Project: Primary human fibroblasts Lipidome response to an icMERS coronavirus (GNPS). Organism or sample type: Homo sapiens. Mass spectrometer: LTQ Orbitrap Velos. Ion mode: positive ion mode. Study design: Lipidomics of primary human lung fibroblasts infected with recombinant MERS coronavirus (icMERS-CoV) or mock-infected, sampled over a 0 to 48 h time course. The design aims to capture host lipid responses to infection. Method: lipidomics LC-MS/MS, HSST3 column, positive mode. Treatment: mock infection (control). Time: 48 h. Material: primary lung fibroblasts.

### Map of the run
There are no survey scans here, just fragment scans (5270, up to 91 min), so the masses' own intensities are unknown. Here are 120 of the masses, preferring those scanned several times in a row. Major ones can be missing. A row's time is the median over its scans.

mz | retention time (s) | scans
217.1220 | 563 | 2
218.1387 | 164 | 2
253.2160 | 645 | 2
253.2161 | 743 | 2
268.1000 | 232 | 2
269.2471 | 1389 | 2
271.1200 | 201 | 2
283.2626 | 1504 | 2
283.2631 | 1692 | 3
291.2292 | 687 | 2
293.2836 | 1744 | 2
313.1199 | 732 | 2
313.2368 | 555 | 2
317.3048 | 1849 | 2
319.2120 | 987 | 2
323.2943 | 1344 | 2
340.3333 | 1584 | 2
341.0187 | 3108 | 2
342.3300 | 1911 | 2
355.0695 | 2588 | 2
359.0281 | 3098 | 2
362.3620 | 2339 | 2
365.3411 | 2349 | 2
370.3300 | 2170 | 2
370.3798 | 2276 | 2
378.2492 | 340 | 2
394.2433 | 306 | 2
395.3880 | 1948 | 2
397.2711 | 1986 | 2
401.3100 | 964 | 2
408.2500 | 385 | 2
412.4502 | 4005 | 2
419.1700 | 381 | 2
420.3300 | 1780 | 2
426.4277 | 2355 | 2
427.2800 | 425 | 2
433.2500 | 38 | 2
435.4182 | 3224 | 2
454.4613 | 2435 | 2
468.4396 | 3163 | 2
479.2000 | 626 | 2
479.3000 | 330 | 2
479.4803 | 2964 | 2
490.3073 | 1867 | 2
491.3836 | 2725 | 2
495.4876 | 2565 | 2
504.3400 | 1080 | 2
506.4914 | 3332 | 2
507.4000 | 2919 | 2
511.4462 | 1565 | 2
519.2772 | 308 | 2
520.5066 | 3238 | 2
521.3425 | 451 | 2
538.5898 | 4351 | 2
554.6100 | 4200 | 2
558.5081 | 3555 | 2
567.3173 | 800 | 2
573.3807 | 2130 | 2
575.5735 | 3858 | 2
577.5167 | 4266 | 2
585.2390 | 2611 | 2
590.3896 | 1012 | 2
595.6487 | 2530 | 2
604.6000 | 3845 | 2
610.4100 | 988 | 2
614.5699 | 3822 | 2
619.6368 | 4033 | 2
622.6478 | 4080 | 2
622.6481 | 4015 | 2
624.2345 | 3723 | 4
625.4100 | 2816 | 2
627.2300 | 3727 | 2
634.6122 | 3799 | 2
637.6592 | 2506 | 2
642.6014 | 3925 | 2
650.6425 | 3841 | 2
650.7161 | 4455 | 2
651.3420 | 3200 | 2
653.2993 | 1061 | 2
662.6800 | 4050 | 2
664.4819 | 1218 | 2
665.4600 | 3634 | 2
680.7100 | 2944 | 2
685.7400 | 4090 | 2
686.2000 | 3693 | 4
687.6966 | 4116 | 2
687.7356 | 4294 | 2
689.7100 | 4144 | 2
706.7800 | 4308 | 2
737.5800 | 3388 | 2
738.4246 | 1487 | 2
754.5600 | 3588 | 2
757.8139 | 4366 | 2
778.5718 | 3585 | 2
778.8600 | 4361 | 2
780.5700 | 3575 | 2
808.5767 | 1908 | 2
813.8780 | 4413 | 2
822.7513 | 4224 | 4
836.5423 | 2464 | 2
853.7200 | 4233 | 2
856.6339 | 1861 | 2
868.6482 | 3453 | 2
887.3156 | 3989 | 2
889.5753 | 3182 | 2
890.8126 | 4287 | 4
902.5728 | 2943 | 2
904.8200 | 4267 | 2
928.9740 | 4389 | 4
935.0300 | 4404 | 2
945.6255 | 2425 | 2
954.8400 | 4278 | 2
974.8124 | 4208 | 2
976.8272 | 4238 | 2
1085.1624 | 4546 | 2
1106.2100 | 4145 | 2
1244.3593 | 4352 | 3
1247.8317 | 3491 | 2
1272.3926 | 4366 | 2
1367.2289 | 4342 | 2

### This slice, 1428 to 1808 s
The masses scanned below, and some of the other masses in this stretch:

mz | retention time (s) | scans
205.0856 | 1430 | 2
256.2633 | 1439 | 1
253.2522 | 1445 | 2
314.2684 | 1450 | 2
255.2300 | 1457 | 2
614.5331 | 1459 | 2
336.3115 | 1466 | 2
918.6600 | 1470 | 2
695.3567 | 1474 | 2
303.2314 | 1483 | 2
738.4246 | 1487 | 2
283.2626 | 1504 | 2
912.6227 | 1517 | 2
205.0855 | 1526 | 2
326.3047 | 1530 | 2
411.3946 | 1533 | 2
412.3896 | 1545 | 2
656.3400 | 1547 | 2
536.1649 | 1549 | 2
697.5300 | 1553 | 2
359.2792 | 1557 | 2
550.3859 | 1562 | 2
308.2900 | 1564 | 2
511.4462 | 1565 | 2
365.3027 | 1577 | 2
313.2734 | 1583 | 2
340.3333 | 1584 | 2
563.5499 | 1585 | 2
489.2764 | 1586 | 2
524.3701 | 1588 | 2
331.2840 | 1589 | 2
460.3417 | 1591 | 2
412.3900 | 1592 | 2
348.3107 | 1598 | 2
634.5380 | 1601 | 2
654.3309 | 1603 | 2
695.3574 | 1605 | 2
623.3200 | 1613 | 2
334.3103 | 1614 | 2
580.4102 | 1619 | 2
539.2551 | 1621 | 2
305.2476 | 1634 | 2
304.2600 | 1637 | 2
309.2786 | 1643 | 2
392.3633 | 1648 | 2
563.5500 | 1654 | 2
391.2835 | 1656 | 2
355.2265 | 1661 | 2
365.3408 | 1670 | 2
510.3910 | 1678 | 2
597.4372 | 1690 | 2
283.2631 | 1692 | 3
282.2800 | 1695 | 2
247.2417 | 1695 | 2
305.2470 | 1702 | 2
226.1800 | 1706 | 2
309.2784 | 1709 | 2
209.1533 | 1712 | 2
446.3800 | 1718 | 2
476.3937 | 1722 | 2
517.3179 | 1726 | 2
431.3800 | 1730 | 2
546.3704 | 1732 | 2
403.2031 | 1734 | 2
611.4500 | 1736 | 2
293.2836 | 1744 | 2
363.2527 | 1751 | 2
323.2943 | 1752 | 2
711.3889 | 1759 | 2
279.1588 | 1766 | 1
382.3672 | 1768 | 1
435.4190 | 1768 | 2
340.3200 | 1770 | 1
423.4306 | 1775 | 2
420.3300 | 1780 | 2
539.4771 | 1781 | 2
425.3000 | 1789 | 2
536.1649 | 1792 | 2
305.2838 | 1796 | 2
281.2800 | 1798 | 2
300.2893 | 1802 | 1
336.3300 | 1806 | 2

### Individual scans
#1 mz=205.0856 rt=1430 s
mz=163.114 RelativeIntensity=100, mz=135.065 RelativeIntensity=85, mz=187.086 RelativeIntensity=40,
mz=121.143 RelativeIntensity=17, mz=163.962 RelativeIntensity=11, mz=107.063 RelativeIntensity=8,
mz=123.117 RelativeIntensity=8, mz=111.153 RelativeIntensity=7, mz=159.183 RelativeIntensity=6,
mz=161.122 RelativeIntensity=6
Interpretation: Ion formula C12H13O3+; adduct and structure open. A better scan would help confirm this. Much of the strong signal is not assigned to this ion.

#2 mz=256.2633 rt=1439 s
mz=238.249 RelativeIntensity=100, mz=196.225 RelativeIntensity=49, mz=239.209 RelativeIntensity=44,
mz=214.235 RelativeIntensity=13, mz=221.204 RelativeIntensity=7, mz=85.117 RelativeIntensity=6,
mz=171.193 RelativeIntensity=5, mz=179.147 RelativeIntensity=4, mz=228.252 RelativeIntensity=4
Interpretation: Tentative composition C16H34NO+.

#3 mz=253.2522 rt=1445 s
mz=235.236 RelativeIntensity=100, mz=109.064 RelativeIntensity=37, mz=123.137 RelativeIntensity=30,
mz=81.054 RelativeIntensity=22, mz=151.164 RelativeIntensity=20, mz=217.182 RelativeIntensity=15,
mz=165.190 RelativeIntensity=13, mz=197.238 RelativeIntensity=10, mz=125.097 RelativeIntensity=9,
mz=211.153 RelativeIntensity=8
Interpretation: Ion formula C17H33O+; adduct and structure open. A better scan would help confirm this. Much of the strong signal is not assigned to this ion.

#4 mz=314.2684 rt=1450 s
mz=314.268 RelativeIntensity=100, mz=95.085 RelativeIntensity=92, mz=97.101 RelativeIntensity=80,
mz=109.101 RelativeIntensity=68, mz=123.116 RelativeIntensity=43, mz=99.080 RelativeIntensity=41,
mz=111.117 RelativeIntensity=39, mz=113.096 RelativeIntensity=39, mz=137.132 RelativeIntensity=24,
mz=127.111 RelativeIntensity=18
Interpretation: Assigned product ions: 109.101 C8H13+, 97.101 C7H13+, 95.085 C7H11+. Ion C18H36NO3+, likely [M+H]+ of C18H35NO3; structure open.

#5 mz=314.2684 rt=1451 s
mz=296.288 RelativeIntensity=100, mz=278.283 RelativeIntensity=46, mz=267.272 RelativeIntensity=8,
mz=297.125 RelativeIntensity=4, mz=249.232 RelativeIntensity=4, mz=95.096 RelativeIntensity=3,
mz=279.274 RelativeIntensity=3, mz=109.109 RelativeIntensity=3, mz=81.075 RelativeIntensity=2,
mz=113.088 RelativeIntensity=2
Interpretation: Tentative composition C18H36NO3+. Much of the strong signal is not assigned to this ion.

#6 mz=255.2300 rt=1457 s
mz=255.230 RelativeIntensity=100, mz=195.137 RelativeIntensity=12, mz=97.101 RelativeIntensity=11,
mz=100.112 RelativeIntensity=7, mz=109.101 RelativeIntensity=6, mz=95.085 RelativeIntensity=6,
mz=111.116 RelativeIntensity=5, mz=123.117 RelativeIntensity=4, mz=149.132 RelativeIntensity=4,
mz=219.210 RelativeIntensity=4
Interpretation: Mass differences fit 2 H2O to 219.210. Peaks explained: 109.101 C8H13+, 97.101 C7H13+, 95.085 C7H11+. Ion formula C16H31O2+; adduct and structure open.

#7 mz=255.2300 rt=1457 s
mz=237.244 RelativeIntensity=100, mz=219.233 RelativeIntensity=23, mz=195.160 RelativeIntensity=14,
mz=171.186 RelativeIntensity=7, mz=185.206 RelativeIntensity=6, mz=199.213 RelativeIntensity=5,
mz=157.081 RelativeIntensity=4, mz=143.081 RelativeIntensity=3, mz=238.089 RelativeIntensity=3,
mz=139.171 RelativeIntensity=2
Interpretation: Ion formula C16H31O2+; adduct and structure open. A better scan would help confirm this. Much of the strong signal is not assigned to this ion.

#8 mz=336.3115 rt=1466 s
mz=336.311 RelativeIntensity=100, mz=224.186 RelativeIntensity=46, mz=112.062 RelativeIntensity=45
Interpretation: [M+H]+ of C19H37N5; best candidate, uncertain: CC(C)(C)CC(C)(C)Nc1ncnc(NC(C)(C)CC(C)(C)C)n1.
Possible structures for C19H37N5 [M+H]+ (probability):
CC(C)(C)CC(C)(C)Nc1ncnc(NC(C)(C)CC(C)(C)C)n1: 51%
2-N,4-N-bis(2-ethylhexyl)-1,3,5-triazine-2,4-diamine, CCCCC(CC)CNc1ncnc(NCC(CC)CCCC)n1: 6%
CCC(C)(C)C(C)(C)Nc1ncnc(NC(C)(C)C(C)(C)CC)n1: 3%
other: 40%

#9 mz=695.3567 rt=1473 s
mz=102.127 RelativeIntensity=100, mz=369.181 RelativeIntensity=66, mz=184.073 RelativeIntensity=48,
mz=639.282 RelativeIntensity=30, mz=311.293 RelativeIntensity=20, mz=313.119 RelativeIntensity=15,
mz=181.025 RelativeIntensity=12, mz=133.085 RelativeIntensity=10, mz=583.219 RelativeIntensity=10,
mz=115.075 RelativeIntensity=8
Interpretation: Tentative composition C35H57N2O8P2+. This ion alone may not settle the call.

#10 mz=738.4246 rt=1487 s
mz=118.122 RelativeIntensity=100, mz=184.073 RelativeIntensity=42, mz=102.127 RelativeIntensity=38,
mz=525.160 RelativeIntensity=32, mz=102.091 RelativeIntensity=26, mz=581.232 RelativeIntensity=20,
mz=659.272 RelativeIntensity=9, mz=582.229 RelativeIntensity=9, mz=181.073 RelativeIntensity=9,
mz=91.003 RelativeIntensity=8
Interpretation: Fragments with one fitting formula: 118.122 C6H16NO+, 102.127 C6H16N+.

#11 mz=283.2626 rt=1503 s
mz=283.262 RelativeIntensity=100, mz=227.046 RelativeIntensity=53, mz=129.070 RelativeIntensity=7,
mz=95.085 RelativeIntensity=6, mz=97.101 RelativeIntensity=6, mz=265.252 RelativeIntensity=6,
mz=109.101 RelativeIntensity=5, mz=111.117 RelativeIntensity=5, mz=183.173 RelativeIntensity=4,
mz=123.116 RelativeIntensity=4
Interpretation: Mass differences fit H2O to 265.252. Peaks explained: 265.252 C18H33O+, 183.173 C12H23O+, 111.117 C8H15+, 109.101 C8H13+, 97.101 C7H13+, 95.085 C7H11+. Ion C18H35O2+, likely [M+H]+ of C18H34O2; structure open.

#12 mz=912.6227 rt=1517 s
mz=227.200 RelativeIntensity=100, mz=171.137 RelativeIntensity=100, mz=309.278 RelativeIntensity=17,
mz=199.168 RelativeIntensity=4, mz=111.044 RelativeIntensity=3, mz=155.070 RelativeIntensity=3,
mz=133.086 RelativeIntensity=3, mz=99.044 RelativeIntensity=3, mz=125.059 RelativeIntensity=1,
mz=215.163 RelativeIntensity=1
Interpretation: Peaks explained: 309.278 C20H37O2+, 227.200 C14H27O2+, 171.137 C10H19O2+. Tentative composition C46H90NO16+.

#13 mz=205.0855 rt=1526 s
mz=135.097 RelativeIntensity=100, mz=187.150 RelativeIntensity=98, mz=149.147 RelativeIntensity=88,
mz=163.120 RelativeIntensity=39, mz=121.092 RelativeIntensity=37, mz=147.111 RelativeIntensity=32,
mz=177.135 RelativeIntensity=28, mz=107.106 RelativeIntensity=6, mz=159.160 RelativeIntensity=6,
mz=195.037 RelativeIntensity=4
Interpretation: Ion formula C12H13O3+; adduct and structure open. A better scan would help confirm this. Much of the strong signal is not assigned to this ion.

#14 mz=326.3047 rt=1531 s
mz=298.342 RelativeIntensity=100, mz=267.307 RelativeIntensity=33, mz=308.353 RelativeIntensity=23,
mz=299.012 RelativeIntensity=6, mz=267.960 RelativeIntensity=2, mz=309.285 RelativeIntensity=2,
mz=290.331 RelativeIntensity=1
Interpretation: Tentative composition C20H40NO2+. Much of the strong signal is not assigned to this ion.

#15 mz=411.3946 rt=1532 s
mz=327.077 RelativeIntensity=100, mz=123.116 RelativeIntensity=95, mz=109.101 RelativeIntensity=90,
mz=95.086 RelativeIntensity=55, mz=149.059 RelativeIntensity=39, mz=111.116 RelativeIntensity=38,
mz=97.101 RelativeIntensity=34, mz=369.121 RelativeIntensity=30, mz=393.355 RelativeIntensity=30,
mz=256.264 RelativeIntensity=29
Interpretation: Tentative composition C25H51N2O2+. A better scan would help confirm this.

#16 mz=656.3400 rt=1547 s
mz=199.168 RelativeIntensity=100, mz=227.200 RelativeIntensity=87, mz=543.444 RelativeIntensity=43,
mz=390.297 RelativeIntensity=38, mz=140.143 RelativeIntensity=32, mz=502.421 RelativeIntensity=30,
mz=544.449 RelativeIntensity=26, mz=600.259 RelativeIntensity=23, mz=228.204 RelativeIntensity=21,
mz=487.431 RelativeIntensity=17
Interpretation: Fragments with one fitting formula: 140.143 C9H18N+.

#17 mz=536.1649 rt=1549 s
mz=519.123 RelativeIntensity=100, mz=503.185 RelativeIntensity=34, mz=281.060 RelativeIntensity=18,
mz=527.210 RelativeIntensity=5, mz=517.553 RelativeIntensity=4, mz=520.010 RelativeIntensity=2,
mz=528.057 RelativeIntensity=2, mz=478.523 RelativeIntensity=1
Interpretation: Reads as siloxane background ion. A better scan would help confirm this.

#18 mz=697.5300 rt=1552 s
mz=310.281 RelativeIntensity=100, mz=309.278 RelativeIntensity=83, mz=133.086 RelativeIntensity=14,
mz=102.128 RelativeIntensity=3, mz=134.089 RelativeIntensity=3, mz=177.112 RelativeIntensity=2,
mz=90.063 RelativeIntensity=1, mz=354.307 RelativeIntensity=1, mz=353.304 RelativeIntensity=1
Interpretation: Tentative composition C36H74NO11+. The selected precursor is its M+1 isotope peak.

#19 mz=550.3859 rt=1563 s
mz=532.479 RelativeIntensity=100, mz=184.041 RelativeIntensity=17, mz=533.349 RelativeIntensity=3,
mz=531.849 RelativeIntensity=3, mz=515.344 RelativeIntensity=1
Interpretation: Tentative composition C28H57NO7P+. Much of the strong signal is not assigned to this ion.

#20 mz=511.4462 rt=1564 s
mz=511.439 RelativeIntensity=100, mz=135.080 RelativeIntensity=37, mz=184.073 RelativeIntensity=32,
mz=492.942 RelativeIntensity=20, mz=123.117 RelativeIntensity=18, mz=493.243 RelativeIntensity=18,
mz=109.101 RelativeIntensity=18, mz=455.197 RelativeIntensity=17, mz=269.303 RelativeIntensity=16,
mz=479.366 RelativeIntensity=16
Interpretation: Fragments with one fitting formula: 123.117 C9H15+, 109.101 C8H13+.

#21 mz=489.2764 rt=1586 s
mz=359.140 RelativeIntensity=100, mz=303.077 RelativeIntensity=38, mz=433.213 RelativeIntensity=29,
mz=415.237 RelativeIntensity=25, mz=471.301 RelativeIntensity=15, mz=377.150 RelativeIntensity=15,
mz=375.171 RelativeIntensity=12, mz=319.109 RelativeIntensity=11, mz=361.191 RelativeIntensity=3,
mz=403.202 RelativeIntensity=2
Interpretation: Mass differences fit C4H8 to 433.213. Tentative formulas, best first: C28H42O5P+ 0.16; C27H41N2O4S+ 0.08.

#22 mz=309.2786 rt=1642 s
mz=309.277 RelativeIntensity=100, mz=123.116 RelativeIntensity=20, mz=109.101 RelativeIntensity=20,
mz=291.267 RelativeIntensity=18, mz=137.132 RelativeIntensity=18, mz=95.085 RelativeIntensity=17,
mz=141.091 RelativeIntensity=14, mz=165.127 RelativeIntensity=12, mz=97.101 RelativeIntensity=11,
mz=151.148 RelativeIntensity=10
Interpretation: Assigned product ions: 291.267 C20H35O+, 137.132 C10H17+, 123.116 C9H15+, 109.101 C8H13+. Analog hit: Lactobacillic acid | CCCCCCC1CC1CCCCCCCCCC(=O)O | [M+H-H2O]+ | delta +30.0106 | +CH2O. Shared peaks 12, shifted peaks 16. That gives C20H37O2+. The scaffold is a hypothesis.

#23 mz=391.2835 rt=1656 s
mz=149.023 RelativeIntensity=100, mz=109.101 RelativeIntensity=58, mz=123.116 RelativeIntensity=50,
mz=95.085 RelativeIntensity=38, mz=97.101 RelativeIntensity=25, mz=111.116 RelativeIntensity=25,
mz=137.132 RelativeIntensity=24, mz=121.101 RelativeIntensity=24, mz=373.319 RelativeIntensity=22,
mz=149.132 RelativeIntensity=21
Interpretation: Fragment formulas: 149.023 C8H5O3+, 123.116 C9H15+, 109.101 C8H13+, 95.085 C7H11+. Ion C24H39O4+, likely [M+H]+ of C24H38O4; structure open.

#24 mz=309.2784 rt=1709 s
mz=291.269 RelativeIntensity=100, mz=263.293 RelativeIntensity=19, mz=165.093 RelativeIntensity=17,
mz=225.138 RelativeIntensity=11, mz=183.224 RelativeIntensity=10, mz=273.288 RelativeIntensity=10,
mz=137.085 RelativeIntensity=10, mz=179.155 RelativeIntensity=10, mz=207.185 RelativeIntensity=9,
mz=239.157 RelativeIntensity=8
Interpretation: Mass differences fit H2O to 291.269. Ion C20H37O2+, likely [M+H]+ of C20H36O2; structure open.

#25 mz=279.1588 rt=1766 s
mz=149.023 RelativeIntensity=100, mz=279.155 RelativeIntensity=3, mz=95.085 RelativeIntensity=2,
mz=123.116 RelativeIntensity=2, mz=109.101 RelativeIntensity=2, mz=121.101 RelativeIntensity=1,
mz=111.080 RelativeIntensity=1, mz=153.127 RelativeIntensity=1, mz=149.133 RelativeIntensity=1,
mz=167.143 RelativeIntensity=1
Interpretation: [M+H]+ of C16H22O4; a weak lead is Dibutyl phthalate, CCCCOC(=O)c1ccccc1C(=O)OCCCC or something close to it.

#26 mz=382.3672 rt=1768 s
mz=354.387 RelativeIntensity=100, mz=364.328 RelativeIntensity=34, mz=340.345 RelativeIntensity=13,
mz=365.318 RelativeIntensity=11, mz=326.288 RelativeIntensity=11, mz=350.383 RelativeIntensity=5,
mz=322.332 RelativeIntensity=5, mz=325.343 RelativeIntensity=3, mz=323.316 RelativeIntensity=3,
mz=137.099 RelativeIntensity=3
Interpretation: Ion formula C24H48NO2+; adduct and structure open. A better scan would help confirm this.

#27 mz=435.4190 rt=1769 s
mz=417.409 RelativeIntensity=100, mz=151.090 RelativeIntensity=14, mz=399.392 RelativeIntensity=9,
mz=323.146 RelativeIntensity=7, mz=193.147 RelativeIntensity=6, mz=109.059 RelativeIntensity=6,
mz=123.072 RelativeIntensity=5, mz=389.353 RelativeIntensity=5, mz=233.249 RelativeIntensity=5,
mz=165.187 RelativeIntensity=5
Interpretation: Mass differences fit H2O to 417.409. Tentative composition C29H55O2+.

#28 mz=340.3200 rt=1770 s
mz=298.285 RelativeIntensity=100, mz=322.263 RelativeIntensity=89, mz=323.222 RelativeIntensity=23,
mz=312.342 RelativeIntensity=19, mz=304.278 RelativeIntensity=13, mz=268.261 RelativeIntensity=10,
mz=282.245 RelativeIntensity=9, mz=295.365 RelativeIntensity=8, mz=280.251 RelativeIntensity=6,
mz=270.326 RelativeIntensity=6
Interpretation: Tentative composition C21H42NO2+.

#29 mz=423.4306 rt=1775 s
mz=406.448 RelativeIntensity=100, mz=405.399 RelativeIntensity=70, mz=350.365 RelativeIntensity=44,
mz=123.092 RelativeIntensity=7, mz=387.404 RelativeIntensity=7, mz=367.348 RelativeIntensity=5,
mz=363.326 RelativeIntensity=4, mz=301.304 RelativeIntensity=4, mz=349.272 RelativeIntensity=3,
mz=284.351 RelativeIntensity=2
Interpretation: Ion formula C27H55N2O+; adduct and structure open. A better scan would help confirm this.

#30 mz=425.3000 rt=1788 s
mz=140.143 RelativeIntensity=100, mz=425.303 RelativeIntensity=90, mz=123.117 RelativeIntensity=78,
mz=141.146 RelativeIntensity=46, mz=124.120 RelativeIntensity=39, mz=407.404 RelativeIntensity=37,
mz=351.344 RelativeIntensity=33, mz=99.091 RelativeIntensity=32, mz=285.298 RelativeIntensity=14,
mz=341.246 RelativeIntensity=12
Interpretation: Fragments with one fitting formula: 140.143 C9H18N+, 123.117 C9H15+, 99.091 C5H11N2+.

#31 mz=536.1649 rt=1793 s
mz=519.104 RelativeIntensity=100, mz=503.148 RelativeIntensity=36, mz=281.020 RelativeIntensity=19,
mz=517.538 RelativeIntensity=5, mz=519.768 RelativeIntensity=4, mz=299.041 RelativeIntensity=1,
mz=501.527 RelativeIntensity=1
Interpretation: Reads as siloxane background ion. A better scan would help confirm this.

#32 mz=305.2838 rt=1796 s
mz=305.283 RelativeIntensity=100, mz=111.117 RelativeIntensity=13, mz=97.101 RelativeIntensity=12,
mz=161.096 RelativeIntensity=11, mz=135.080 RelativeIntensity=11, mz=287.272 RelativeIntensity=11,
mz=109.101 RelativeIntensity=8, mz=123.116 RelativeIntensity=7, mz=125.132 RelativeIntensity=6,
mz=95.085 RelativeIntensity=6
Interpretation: Assigned ions: 111.117 C8H15+, 97.101 C7H13+. Ion formula C21H37O+; adduct and structure open.

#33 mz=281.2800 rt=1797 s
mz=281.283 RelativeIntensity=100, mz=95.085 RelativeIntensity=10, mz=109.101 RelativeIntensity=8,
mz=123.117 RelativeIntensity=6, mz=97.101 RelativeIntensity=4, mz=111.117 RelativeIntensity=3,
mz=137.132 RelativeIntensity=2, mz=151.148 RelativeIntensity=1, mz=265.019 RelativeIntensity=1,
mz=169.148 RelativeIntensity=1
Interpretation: Ion C19H37O+, likely [M+H]+ of C19H36O; structure open.

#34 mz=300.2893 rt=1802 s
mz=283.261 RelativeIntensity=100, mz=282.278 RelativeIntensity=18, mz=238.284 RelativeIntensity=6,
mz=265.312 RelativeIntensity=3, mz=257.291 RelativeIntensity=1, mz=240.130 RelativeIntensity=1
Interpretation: Peaks explained: 283.261 C18H35O2+, 282.278 C18H36NO+. Ion C18H38NO2+, likely [M+H]+ of C18H37NO2; structure open.

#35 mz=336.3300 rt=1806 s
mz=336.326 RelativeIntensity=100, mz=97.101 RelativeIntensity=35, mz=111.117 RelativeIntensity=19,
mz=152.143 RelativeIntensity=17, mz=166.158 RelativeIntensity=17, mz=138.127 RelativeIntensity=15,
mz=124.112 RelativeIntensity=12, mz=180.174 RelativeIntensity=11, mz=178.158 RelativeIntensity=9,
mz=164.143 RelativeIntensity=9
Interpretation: Fragments with one fitting formula: 124.112 C8H14N+, 111.117 C8H15+, 97.101 C7H13+.

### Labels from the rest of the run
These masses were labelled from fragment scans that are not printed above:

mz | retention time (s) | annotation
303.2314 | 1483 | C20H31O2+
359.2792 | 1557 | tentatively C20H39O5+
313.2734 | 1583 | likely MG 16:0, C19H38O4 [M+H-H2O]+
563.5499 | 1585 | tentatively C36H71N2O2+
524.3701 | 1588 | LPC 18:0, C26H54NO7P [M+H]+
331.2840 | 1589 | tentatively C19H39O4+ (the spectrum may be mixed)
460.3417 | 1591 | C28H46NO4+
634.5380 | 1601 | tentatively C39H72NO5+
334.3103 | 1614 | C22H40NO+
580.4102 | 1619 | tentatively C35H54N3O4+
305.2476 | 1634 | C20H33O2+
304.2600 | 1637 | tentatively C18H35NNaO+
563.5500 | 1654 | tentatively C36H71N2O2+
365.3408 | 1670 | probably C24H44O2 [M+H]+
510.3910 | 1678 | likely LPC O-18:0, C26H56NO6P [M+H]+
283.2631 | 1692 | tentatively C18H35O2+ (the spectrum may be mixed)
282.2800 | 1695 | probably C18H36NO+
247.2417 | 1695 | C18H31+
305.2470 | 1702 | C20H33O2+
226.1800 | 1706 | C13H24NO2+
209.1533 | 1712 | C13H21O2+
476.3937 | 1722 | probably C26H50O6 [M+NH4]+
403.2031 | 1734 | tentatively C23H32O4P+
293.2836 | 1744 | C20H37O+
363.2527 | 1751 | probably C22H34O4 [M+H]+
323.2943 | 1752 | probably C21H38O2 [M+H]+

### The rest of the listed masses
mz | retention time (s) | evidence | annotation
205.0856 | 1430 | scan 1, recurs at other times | probably C12H13O3+ (the spectrum may be mixed) (perhaps background, or a peak's tail)
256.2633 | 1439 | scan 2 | tentatively C16H34NO+
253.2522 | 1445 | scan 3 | probably C17H33O+ (the spectrum may be mixed)
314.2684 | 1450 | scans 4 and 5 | probably C18H35NO3 [M+H]+
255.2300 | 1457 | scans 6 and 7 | C16H31O2+
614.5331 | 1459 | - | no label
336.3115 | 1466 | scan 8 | tentatively CC(C)(C)CC(C)(C)Nc1ncnc(NC(C)(C)CC(C)(C)C)n1, C19H37N5 [M+H]+, usually a lab contaminant
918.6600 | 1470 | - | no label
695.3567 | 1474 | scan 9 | tentatively C35H57N2O8P2+
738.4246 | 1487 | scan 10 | no label
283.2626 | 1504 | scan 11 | probably C18H34O2 [M+H]+
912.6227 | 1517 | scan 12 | tentatively C46H90NO16+
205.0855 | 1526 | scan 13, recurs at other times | probably C12H13O3+ (the spectrum may be mixed) (perhaps background, or a peak's tail)
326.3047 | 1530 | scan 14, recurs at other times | tentatively C20H40NO2+ (the spectrum may be mixed) (perhaps background, or a peak's tail)
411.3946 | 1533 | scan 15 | tentatively C25H51N2O2+
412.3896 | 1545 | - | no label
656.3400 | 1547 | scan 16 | no label
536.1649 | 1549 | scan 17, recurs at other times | probably a siloxane background ion (perhaps background, or a peak's tail)
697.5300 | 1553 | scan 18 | perhaps an isotope peak of C36H74NO11+
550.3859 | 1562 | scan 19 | tentatively C28H57NO7P+ (the spectrum may be mixed)
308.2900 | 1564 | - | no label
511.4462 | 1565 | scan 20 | no label
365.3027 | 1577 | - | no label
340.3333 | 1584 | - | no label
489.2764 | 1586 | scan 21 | no label
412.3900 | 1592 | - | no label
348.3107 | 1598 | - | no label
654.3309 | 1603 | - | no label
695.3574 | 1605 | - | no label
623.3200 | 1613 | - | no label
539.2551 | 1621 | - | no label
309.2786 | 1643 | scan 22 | C20H37O2+
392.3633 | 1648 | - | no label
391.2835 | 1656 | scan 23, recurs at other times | probably C24H38O4 [M+H]+ (perhaps background, or a peak's tail)
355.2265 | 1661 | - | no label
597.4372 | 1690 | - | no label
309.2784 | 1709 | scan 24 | probably C20H36O2 [M+H]+
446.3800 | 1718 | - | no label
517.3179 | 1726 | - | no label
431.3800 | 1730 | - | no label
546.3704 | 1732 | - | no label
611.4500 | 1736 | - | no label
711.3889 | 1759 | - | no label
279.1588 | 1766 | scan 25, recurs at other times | tentatively Dibutyl phthalate or an isomer, C16H22O4 [M+H]+, usually a lab contaminant (perhaps background, or a peak's tail)
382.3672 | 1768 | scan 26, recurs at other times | probably C24H48NO2+ (perhaps background, or a peak's tail)
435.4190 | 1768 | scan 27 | tentatively C29H55O2+
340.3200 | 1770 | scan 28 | tentatively C21H42NO2+
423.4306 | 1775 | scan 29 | probably C27H55N2O+
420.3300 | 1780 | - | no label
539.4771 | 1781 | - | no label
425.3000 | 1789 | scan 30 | no label
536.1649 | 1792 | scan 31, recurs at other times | probably a siloxane background ion (perhaps background, or a peak's tail)
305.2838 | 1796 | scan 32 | C21H37O+
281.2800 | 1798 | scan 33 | probably C19H36O [M+H]+
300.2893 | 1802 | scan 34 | probably C18H37NO2 [M+H]+
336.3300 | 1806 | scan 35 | no label